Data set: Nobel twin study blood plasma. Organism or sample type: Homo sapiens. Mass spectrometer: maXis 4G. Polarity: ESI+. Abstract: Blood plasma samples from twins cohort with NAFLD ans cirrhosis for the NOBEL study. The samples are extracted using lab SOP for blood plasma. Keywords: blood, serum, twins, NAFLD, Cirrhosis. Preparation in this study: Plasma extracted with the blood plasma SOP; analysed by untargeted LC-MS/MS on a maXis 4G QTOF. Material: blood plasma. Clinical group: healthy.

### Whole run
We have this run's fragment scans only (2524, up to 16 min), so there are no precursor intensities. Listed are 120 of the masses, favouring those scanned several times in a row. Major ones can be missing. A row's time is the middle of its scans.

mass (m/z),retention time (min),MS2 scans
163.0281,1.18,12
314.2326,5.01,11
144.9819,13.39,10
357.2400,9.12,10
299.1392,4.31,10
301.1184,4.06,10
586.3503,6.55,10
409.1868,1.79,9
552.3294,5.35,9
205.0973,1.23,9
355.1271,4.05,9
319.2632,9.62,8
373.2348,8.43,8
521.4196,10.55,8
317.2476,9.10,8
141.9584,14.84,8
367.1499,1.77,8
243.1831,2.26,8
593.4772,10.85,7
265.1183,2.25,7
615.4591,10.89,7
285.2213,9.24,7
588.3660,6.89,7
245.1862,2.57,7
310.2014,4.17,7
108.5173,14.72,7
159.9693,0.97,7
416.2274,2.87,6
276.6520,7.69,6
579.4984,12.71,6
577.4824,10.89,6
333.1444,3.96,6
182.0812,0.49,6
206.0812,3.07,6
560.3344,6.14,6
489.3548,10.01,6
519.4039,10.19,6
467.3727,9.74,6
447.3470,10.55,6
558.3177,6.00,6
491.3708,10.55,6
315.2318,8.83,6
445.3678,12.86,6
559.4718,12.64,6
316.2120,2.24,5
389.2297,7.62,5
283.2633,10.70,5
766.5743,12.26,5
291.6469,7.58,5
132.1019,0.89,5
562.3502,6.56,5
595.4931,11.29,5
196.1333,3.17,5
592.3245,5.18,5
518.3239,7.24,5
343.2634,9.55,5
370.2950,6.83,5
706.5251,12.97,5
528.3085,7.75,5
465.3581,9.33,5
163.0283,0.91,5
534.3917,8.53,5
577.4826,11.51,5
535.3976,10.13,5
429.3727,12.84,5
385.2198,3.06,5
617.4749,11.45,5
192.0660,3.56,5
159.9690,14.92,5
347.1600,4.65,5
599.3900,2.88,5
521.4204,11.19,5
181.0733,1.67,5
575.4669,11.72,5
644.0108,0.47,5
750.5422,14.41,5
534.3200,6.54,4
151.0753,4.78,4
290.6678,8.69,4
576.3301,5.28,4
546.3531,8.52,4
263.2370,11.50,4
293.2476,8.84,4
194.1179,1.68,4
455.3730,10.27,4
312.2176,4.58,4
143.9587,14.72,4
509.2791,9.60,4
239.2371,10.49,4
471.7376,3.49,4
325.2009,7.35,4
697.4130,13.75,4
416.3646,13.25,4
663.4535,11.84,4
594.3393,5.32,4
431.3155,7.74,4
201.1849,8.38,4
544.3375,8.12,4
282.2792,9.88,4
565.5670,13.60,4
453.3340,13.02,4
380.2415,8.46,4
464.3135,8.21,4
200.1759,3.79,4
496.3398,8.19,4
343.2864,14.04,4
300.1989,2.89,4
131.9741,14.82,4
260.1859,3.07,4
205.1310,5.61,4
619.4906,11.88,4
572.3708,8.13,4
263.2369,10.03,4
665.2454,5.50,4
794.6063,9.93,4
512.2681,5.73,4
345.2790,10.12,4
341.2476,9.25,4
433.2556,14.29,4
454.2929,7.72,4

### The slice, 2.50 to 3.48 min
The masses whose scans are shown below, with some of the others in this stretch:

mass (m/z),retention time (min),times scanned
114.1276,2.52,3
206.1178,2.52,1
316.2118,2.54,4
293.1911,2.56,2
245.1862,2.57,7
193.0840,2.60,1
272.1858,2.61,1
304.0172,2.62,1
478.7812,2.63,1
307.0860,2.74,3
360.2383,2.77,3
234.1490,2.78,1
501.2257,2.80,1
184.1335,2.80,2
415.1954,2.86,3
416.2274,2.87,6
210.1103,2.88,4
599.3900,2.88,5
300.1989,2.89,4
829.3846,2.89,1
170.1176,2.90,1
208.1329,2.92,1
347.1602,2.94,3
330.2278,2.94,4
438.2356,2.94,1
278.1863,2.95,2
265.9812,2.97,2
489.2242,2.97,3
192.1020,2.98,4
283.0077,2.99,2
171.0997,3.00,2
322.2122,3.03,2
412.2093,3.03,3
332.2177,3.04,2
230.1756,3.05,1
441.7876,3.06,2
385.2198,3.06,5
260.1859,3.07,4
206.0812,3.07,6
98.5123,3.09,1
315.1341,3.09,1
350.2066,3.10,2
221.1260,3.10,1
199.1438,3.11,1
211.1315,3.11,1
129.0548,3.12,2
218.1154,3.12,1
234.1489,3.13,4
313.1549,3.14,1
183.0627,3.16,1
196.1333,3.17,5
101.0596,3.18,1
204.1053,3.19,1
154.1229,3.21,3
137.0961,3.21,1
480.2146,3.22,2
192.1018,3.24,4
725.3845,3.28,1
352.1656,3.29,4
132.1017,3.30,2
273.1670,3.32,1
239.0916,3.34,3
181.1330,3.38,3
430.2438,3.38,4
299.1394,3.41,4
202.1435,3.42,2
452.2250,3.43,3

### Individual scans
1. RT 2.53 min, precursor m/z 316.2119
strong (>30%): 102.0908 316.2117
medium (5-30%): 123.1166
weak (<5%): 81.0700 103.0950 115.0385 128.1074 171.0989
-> Ion C16H30NO5+, likely [M+H]+ of C16H29NO5; structure open. Confidence 0.91. Likely class: Fatty Acyls.
Structure candidates for C16H29NO5 [M+H]+, most likely first:
- 10% COC(=O)CCC(=O)OCCN1C(C)(C)CC(O)CC1(C)C
- 3% CC1(C)CC(OC(=O)CCCC(=O)O)CC(C)(C)N1CCO (in silico)
- 3% COC(=O)CCC(=O)OC1CC(C)(C)N(CCO)C(C)(C)C1 (in silico)
- 84% none of these
Fragment ions:
- 81.0700 C6H9+
- 102.0908 C5H12NO+
- 115.0385 C5H7O3+
- 123.1166 C9H15+
- 128.1074 C7H14NO+
- 316.2117 C16H30NO5+ precursor

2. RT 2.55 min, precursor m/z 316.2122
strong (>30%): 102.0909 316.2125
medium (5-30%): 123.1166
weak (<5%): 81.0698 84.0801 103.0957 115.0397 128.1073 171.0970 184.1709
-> Ion C16H30NO5+, likely [M+H]+ of C16H29NO5; structure open. Confidence 0.90. Likely class: Fatty Acyls.
Structure candidates for C16H29NO5 [M+H]+, most likely first:
- 9% COC(=O)CCC(=O)OCCN1C(C)(C)CC(O)CC1(C)C
- 3% CC1(C)CC(OC(=O)CCCC(=O)O)CC(C)(C)N1CCO (in silico)
- 3% COC(=O)CCC(=O)OC1CC(C)(C)N(CCO)C(C)(C)C1 (in silico)
- 85% none of these
Fragment ions:
- 81.0698 C6H9+
- 84.0801 C5H10N+
- 102.0909 C5H12NO+
- 115.0397 C5H7O3+
- 123.1166 C9H15+
- 128.1073 C7H14NO+
- 316.2125 C16H30NO5+ precursor

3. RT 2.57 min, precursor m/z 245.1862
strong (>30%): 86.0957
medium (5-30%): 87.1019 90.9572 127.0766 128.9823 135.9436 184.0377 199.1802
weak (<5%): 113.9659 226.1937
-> Ion C12H25N2O3+, likely [M+H]+ of C12H24N2O3; structure open. Confidence 0.99. Likely class: Carboxylic acids and derivatives.
Structure candidates for C12H24N2O3 [M+H]+, most likely first:
- 40% Leucylleucine, CC(C)CC(N)C(=O)NC(CC(C)C)C(=O)O
- 11% H-Leu-Ile-OH, CCC(C)C(NC(=O)C(N)CC(C)C)C(=O)O
- 6% H-Ile-Leu-OH, CCC(C)C(N)C(=O)NC(CC(C)C)C(=O)O
- 43% none of these
Fragment ions:
- 86.0957 C5H12N+
- 199.1802 C11H23N2O+

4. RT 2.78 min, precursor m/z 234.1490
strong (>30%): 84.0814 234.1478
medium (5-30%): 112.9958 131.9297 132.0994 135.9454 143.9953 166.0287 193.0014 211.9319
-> Tentative composition C14H20NO2+. Confidence 0.89.
Fragment ions:
- 84.0814 C5H10N+
- 234.1478 C14H20NO2+ precursor

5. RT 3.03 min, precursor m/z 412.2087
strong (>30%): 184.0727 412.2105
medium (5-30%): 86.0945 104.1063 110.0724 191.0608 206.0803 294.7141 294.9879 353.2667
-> Tentative composition C17H35NO8P+. A better scan would help confirm this.

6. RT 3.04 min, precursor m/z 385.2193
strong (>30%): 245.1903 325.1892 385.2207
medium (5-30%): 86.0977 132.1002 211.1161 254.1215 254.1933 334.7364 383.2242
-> No formula scored well. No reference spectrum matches.

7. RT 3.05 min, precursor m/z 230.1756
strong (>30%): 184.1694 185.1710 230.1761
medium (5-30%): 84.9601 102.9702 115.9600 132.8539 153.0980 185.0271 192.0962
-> Tentative composition C12H24NO3+. Some main peaks are unassigned, so the spectrum may be mixed.

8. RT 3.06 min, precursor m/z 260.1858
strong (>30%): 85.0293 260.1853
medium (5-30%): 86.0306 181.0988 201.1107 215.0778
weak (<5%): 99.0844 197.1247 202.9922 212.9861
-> The ion is C13H26NO4+. Confidence 0.96.
Fragment ions:
- 85.0293 C4H5O2+
- 260.1853 C13H26NO4+ precursor

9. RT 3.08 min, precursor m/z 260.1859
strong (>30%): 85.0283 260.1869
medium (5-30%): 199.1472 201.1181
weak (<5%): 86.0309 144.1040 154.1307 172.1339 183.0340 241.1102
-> The ion is C13H26NO4+. Confidence 0.98.
Fragment ions:
- 85.0283 C4H5O2+
- 172.1339 C9H18NO2+
- 260.1869 C13H26NO4+ precursor

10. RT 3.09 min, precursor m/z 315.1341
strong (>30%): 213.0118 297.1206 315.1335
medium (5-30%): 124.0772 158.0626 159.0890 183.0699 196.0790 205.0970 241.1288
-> Tentative composition C17H19N2O4+.

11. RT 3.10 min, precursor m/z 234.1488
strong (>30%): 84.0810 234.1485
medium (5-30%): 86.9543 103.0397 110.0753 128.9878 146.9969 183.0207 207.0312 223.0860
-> The ion is C14H20NO2+. Confidence 0.98.
Fragment ions:
- 84.0810 C5H10N+
- 234.1485 C14H20NO2+ precursor

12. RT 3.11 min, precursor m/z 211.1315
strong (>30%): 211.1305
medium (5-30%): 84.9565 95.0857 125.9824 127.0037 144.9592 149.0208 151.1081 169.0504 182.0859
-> Low-mass fragments fit 95.0857 C7H11+. No formula scored well. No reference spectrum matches.

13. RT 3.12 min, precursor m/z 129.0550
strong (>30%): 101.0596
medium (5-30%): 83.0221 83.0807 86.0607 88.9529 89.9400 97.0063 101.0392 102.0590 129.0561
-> The ion is C6H9O3+. A better scan would help confirm this. Confidence 0.98.
Structure candidates for C6H10O4 [M+H-H2O]+, most likely first:
- 28% Monomethyl glutaric acid, COC(=O)CCCC(=O)O
- 8% adipic acid, O=C(O)CCCCC(=O)O
- 3% 2-Methylglutaric acid, CC(CCC(=O)O)C(=O)O
- 61% none of these
Fragment ions:
- 101.0596 C5H9O2+

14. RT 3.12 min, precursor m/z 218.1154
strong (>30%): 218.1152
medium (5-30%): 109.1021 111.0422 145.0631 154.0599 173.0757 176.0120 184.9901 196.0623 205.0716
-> Tentative composition C11H17NNaO2+.

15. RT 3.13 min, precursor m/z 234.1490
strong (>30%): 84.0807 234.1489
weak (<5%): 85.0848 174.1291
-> The ion is C14H20NO2+. Confidence 0.99.
Fragment ions:
- 84.0807 C5H10N+
- 234.1489 C14H20NO2+ precursor

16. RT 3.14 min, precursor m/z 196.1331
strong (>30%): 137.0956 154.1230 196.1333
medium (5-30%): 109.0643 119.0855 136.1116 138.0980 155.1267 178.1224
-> The ion is C11H18NO2+. Confidence 1.00.
Fragment ions:
- 109.0643 C7H9O+
- 119.0855 C9H11+
- 136.1116 C9H14N+
- 137.0956 C9H13O+
- 154.1230 C9H16NO+
- 178.1224 C11H16NO+
- 196.1333 C11H18NO2+ precursor

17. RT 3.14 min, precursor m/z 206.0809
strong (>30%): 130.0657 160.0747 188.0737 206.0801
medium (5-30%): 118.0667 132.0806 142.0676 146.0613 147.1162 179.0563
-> Ion C11H12NO3+, likely [M+H]+ of C11H11NO3; structure open. Confidence 0.82.
Structure candidates for C11H11NO3 [M+H]+, most likely first:
- 36% Indolelactic acid, O=C(O)C(O)Cc1c[nH]c2ccccc12
- 64% none of these
Fragment ions:
- 130.0657 C9H8N+
- 132.0806 C9H10N+
- 160.0747 C10H10NO+
- 206.0801 C11H12NO3+ precursor

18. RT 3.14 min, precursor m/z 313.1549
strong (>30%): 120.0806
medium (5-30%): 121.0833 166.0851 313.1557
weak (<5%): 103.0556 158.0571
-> [M+H]+ of C18H20N2O3; a weak lead is Phe-Phe, NC(Cc1ccccc1)C(=O)NC(Cc1ccccc1)C(=O)O or something close to it. Confidence 0.52. Likely class: Carboxylic acids and derivatives. A better scan would help confirm this.
Fragment ions:
- 120.0806 C8H10N+
- 313.1557 C18H21N2O3+ precursor

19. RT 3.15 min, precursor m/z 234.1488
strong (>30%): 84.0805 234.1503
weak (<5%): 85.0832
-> Low-mass fragments fit 84.0805 C5H10N+. Tentative formulas, best first: C14H20NO2+, score 0.80. The first would be C14H19NO2 as [M+H]+. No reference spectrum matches.

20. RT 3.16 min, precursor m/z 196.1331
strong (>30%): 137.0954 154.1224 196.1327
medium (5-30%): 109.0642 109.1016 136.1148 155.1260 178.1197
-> The ion is C11H18NO2+. A better scan would help confirm this. Confidence 0.97.
Fragment ions:
- 109.0642 C7H9O+
- 109.1016 C8H13+
- 137.0954 C9H13O+
- 154.1224 C9H16NO+
- 196.1327 C11H18NO2+ precursor

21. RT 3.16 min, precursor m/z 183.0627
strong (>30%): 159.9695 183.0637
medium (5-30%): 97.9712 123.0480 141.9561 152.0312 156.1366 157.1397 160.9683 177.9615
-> Likely inorganic or metal-containing ion. A better scan would help confirm this. Confidence 0.78.

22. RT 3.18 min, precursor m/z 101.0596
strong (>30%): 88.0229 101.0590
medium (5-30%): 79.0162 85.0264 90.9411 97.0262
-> Tentative composition C5H9O2+. A better scan would help confirm this.

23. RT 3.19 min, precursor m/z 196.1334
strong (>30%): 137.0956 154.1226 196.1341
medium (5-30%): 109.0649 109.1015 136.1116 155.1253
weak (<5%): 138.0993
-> The ion is C11H18NO2+. Confidence 1.00.
Fragment ions:
- 109.0649 C7H9O+
- 109.1015 C8H13+
- 136.1116 C9H14N+
- 137.0956 C9H13O+
- 154.1226 C9H16NO+
- 196.1341 C11H18NO2+ precursor

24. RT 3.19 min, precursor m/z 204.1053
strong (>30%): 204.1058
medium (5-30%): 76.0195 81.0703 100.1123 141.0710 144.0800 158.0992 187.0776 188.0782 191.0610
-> Ion C9H18NO2S+, likely [M+H]+ of C9H17NO2S; structure open. Confidence 0.81.
Fragment ions:
- 81.0703 C6H9+
- 100.1123 C6H14N+
- 158.0992 C8H16NS+
- 187.0776 C9H15O2S+
- 204.1058 C9H18NO2S+ precursor

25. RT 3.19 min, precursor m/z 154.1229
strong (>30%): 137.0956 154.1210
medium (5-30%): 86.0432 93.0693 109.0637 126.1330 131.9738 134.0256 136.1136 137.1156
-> The ion is C9H16NO+. Confidence 0.99.
Fragment ions:
- 93.0693 C7H9+
- 109.0637 C7H9O+
- 137.0956 C9H13O+
- 154.1210 C9H16NO+ precursor

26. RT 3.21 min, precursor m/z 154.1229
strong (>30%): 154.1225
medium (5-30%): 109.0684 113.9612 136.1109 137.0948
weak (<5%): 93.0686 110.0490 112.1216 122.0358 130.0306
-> The ion is C9H16NO+. A better scan would help confirm this.

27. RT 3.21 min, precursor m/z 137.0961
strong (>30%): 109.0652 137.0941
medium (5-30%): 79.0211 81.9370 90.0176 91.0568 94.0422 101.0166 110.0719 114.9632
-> Losses from the precursor: C2H4 to 109.0652. No formula scored well. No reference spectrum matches.

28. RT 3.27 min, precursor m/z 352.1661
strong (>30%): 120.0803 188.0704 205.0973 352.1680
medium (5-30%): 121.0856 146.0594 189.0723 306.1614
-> Tentative: H-phe-trp-oh (C20H21N3O3, [M+H]+), c1(CC(NC(=O)C(N)Cc2ccccc2)C(=O)O)c[nH]c2ccccc12, or a close isomer. Belongs to Organic acids and derivatives / Carboxylic acids and derivatives.
Fragment ions:
- 120.0803 C8H10N+
- 146.0594 C9H8NO+
- 188.0704 C11H10NO2+
- 205.0973 C11H13N2O2+
- 352.1680 C20H22N3O3+ precursor

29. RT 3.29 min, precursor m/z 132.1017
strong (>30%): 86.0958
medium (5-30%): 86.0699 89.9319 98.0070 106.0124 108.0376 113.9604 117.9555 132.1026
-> Ion C6H14NO2+, likely [M+H]+ of C6H13NO2; structure open. Confidence 0.99. Likely class: Carboxylic acids and derivatives.
Structure candidates for C6H13NO2 [M+H]+, most likely first:
- 15% Isoleucine, CCC(C)C(N)C(=O)O
- 5% Leucine, CC(C)CC(N)C(=O)O
- 80% none of these
Fragment ions:
- 86.0958 C5H12N+
- 132.1026 C6H14NO2+ precursor

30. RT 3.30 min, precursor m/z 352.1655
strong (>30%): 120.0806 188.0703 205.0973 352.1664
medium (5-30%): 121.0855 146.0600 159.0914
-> Neutral formula C20H21N3O3 ([M+H]+); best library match H-phe-trp-oh, SMILES NC(Cc1ccccc1)C(=O)NC(Cc1c[nH]c2ccccc12)C(=O)O. Compound class: Carboxylic acids and derivatives.
Fragment ions:
- 120.0806 C8H10N+ phenylalanine immonium
- 146.0600 C9H8NO+
- 159.0914 C10H11N2+ tryptophan immonium
- 188.0703 C11H10NO2+ from *C(Cc1c[nH]c2ccccc12)C(=O)O
- 205.0973 C11H13N2O2+ from *NC(Cc1c[nH]c2ccccc12)C(=O)O
- 352.1664 C20H22N3O3+ precursor

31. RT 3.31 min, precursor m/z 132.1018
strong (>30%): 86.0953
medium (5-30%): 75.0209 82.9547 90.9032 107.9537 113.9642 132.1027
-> The ion is C6H14NO2+. A better scan would help confirm this.

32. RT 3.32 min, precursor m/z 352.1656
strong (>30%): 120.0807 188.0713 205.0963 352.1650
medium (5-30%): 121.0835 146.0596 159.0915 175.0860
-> Level 2: H-phe-trp-oh | C20H21N3O3 | [M+H]+ | NC(Cc1ccccc1)C(=O)NC(Cc1c[nH]c2ccccc12)C(=O)O. Class: Organic acids and derivatives > Carboxylic acids and derivatives.
Fragment ions:
- 120.0807 C8H10N+ phenylalanine immonium
- 146.0596 C9H8NO+
- 159.0915 C10H11N2+ tryptophan immonium
- 175.0860 C10H11N2O+
- 188.0713 C11H10NO2+ from *C(Cc1c[nH]c2ccccc12)C(=O)O
- 205.0963 C11H13N2O2+ from *NC(Cc1c[nH]c2ccccc12)C(=O)O
- 352.1650 C20H22N3O3+ precursor

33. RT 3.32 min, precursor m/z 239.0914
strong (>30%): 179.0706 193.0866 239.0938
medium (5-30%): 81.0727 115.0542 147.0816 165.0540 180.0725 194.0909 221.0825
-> Losses from the precursor: CH2O2 to 193.0866, C2H4O2 to 179.0706. Low-mass fragments fit 115.0542 C9H7+. No formula scored well. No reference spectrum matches.

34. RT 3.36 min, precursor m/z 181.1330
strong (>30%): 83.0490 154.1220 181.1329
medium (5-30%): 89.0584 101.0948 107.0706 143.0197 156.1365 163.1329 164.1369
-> Ion C10H17N2O+, likely [M+H]+ of C10H16N2O; structure open.

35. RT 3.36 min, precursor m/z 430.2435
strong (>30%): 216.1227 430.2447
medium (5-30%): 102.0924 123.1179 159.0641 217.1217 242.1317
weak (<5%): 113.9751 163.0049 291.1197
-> Tentative composition C21H36NO8+. Confidence 0.55.
Fragment ions:
- 159.0641 C7H11O4+
- 216.1227 C10H18NO4+
- 217.1217 C14H17O2+
- 430.2447 C21H36NO8+ precursor

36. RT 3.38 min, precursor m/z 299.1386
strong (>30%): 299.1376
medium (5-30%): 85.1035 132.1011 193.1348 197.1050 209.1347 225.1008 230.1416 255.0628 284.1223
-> Tentative composition C17H19N2O3+. A better scan would help confirm this.

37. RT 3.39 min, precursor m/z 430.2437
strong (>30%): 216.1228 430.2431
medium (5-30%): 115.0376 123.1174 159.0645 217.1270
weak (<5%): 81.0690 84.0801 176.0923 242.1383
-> Ion C21H36NO8+, likely [M+H]+ of C21H35NO8; structure open. Confidence 0.97. Likely class: Carboxylic acids and derivatives.
Structure candidates for C21H35NO8 [M+H]+, most likely first:
- 54% COC(=O)CCC(=O)OCCN1C(C)(C)CC(OC(=O)CCC(=O)OC)CC1(C)C
- 46% none of these
Fragment ions:
- 81.0690 C6H9+
- 84.0801 C5H10N+
- 123.1174 C9H15+
- 159.0645 C7H11O4+
- 176.0923 C7H14NO4+
- 216.1228 C10H18NO4+
- 242.1383 C12H20NO4+
- 430.2431 C21H36NO8+ precursor

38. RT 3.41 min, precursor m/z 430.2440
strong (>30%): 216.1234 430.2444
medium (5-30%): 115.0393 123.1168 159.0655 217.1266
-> Ion C21H36NO8+, likely [M+H]+ of C21H35NO8; structure open. Confidence 0.99. Likely class: Carboxylic acids and derivatives.
Structure candidates for C21H35NO8 [M+H]+, most likely first:
- 55% COC(=O)CCC(=O)OCCN1C(C)(C)CC(OC(=O)CCC(=O)OC)CC1(C)C
- 45% none of these
Fragment ions:
- 115.0393 C5H7O3+
- 123.1168 C9H15+
- 159.0655 C7H11O4+
- 216.1234 C10H18NO4+
- 430.2444 C21H36NO8+ precursor

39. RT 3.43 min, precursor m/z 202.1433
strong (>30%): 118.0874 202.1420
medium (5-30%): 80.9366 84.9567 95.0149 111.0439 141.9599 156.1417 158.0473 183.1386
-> The ion is C10H20NO3+. A better scan would help confirm this.

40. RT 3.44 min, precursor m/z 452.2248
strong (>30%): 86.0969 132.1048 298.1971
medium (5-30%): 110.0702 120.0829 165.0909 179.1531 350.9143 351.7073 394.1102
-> Elutes with scan 37, and the two masses fit one molecule, C21H35NO8, as [M+H]+ there and [M+Na]+ here. From this scan alone: Low-mass fragments fit 165.0909 C10H13O2+. No formula scored well. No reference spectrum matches.

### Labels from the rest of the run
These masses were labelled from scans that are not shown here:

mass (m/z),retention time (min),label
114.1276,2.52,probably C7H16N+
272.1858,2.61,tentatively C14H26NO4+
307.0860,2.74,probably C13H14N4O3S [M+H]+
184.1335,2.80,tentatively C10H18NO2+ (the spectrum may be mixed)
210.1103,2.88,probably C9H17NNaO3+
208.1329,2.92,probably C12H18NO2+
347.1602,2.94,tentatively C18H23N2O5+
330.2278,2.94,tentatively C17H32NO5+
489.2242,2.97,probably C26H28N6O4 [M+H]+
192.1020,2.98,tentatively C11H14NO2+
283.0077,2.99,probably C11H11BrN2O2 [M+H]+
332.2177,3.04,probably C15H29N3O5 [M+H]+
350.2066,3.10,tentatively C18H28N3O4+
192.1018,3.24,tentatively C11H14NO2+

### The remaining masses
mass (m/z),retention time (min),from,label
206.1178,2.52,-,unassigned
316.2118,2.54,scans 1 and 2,probably C16H29NO5 [M+H]+
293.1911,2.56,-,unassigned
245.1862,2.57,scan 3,probably C12H24N2O3 [M+H]+
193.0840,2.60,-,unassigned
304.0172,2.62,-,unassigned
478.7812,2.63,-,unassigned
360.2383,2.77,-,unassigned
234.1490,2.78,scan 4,tentatively C14H20NO2+
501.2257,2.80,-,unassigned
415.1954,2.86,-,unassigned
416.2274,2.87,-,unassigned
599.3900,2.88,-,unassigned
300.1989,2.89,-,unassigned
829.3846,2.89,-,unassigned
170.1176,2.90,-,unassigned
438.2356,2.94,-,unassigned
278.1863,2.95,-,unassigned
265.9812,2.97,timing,probably [M+H-NH3]+ of the molecule that gives 283.0077 (C11H11BrN2O2)
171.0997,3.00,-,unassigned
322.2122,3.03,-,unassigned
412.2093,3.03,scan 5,tentatively C17H35NO8P+
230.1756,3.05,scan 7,tentatively C12H24NO3+ (the spectrum may be mixed)
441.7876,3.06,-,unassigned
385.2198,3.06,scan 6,unassigned
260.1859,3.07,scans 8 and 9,C13H26NO4+
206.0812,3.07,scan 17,probably C11H11NO3 [M+H]+
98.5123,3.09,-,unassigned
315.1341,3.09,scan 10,tentatively C17H19N2O4+
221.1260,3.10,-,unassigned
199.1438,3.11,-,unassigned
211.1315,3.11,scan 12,unassigned
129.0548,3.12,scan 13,probably C6H9O3+
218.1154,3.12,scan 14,tentatively C11H17NNaO2+
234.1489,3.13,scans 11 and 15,C14H20NO2+
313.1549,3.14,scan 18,"tentatively Phe-Phe or an isomer, C18H20N2O3 [M+H]+"
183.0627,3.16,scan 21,probably an inorganic or metal-containing ion
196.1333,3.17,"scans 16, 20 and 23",C11H18NO2+
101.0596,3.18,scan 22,tentatively C5H9O2+
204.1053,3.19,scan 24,probably C9H17NO2S [M+H]+
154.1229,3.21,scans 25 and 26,C9H16NO+
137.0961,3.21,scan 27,unassigned
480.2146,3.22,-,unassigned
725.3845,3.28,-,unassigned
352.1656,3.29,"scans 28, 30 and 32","putatively H-phe-trp-oh, C20H21N3O3 [M+H]+"
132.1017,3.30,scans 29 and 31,probably C6H13NO2 [M+H]+
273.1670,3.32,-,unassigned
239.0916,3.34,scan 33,unassigned
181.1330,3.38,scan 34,probably C10H16N2O [M+H]+
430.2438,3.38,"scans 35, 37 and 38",probably C21H35NO8 [M+H]+
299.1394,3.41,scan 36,tentatively C17H19N2O3+
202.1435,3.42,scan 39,probably C10H20NO3+
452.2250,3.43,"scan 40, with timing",probably [M+Na]+ of the molecule that gives 430.2438 (C21H35NO8)

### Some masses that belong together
- At 2.99 min, 2 masses probably come from one molecule, C11H11BrN2O2: 283.0077 [M+H]+ and 265.9812 [M+H-NH3]+.
- At 3.38 min, 2 masses probably come from one molecule, C21H35NO8: 430.2438 [M+H]+ and 452.2250 [M+Na]+.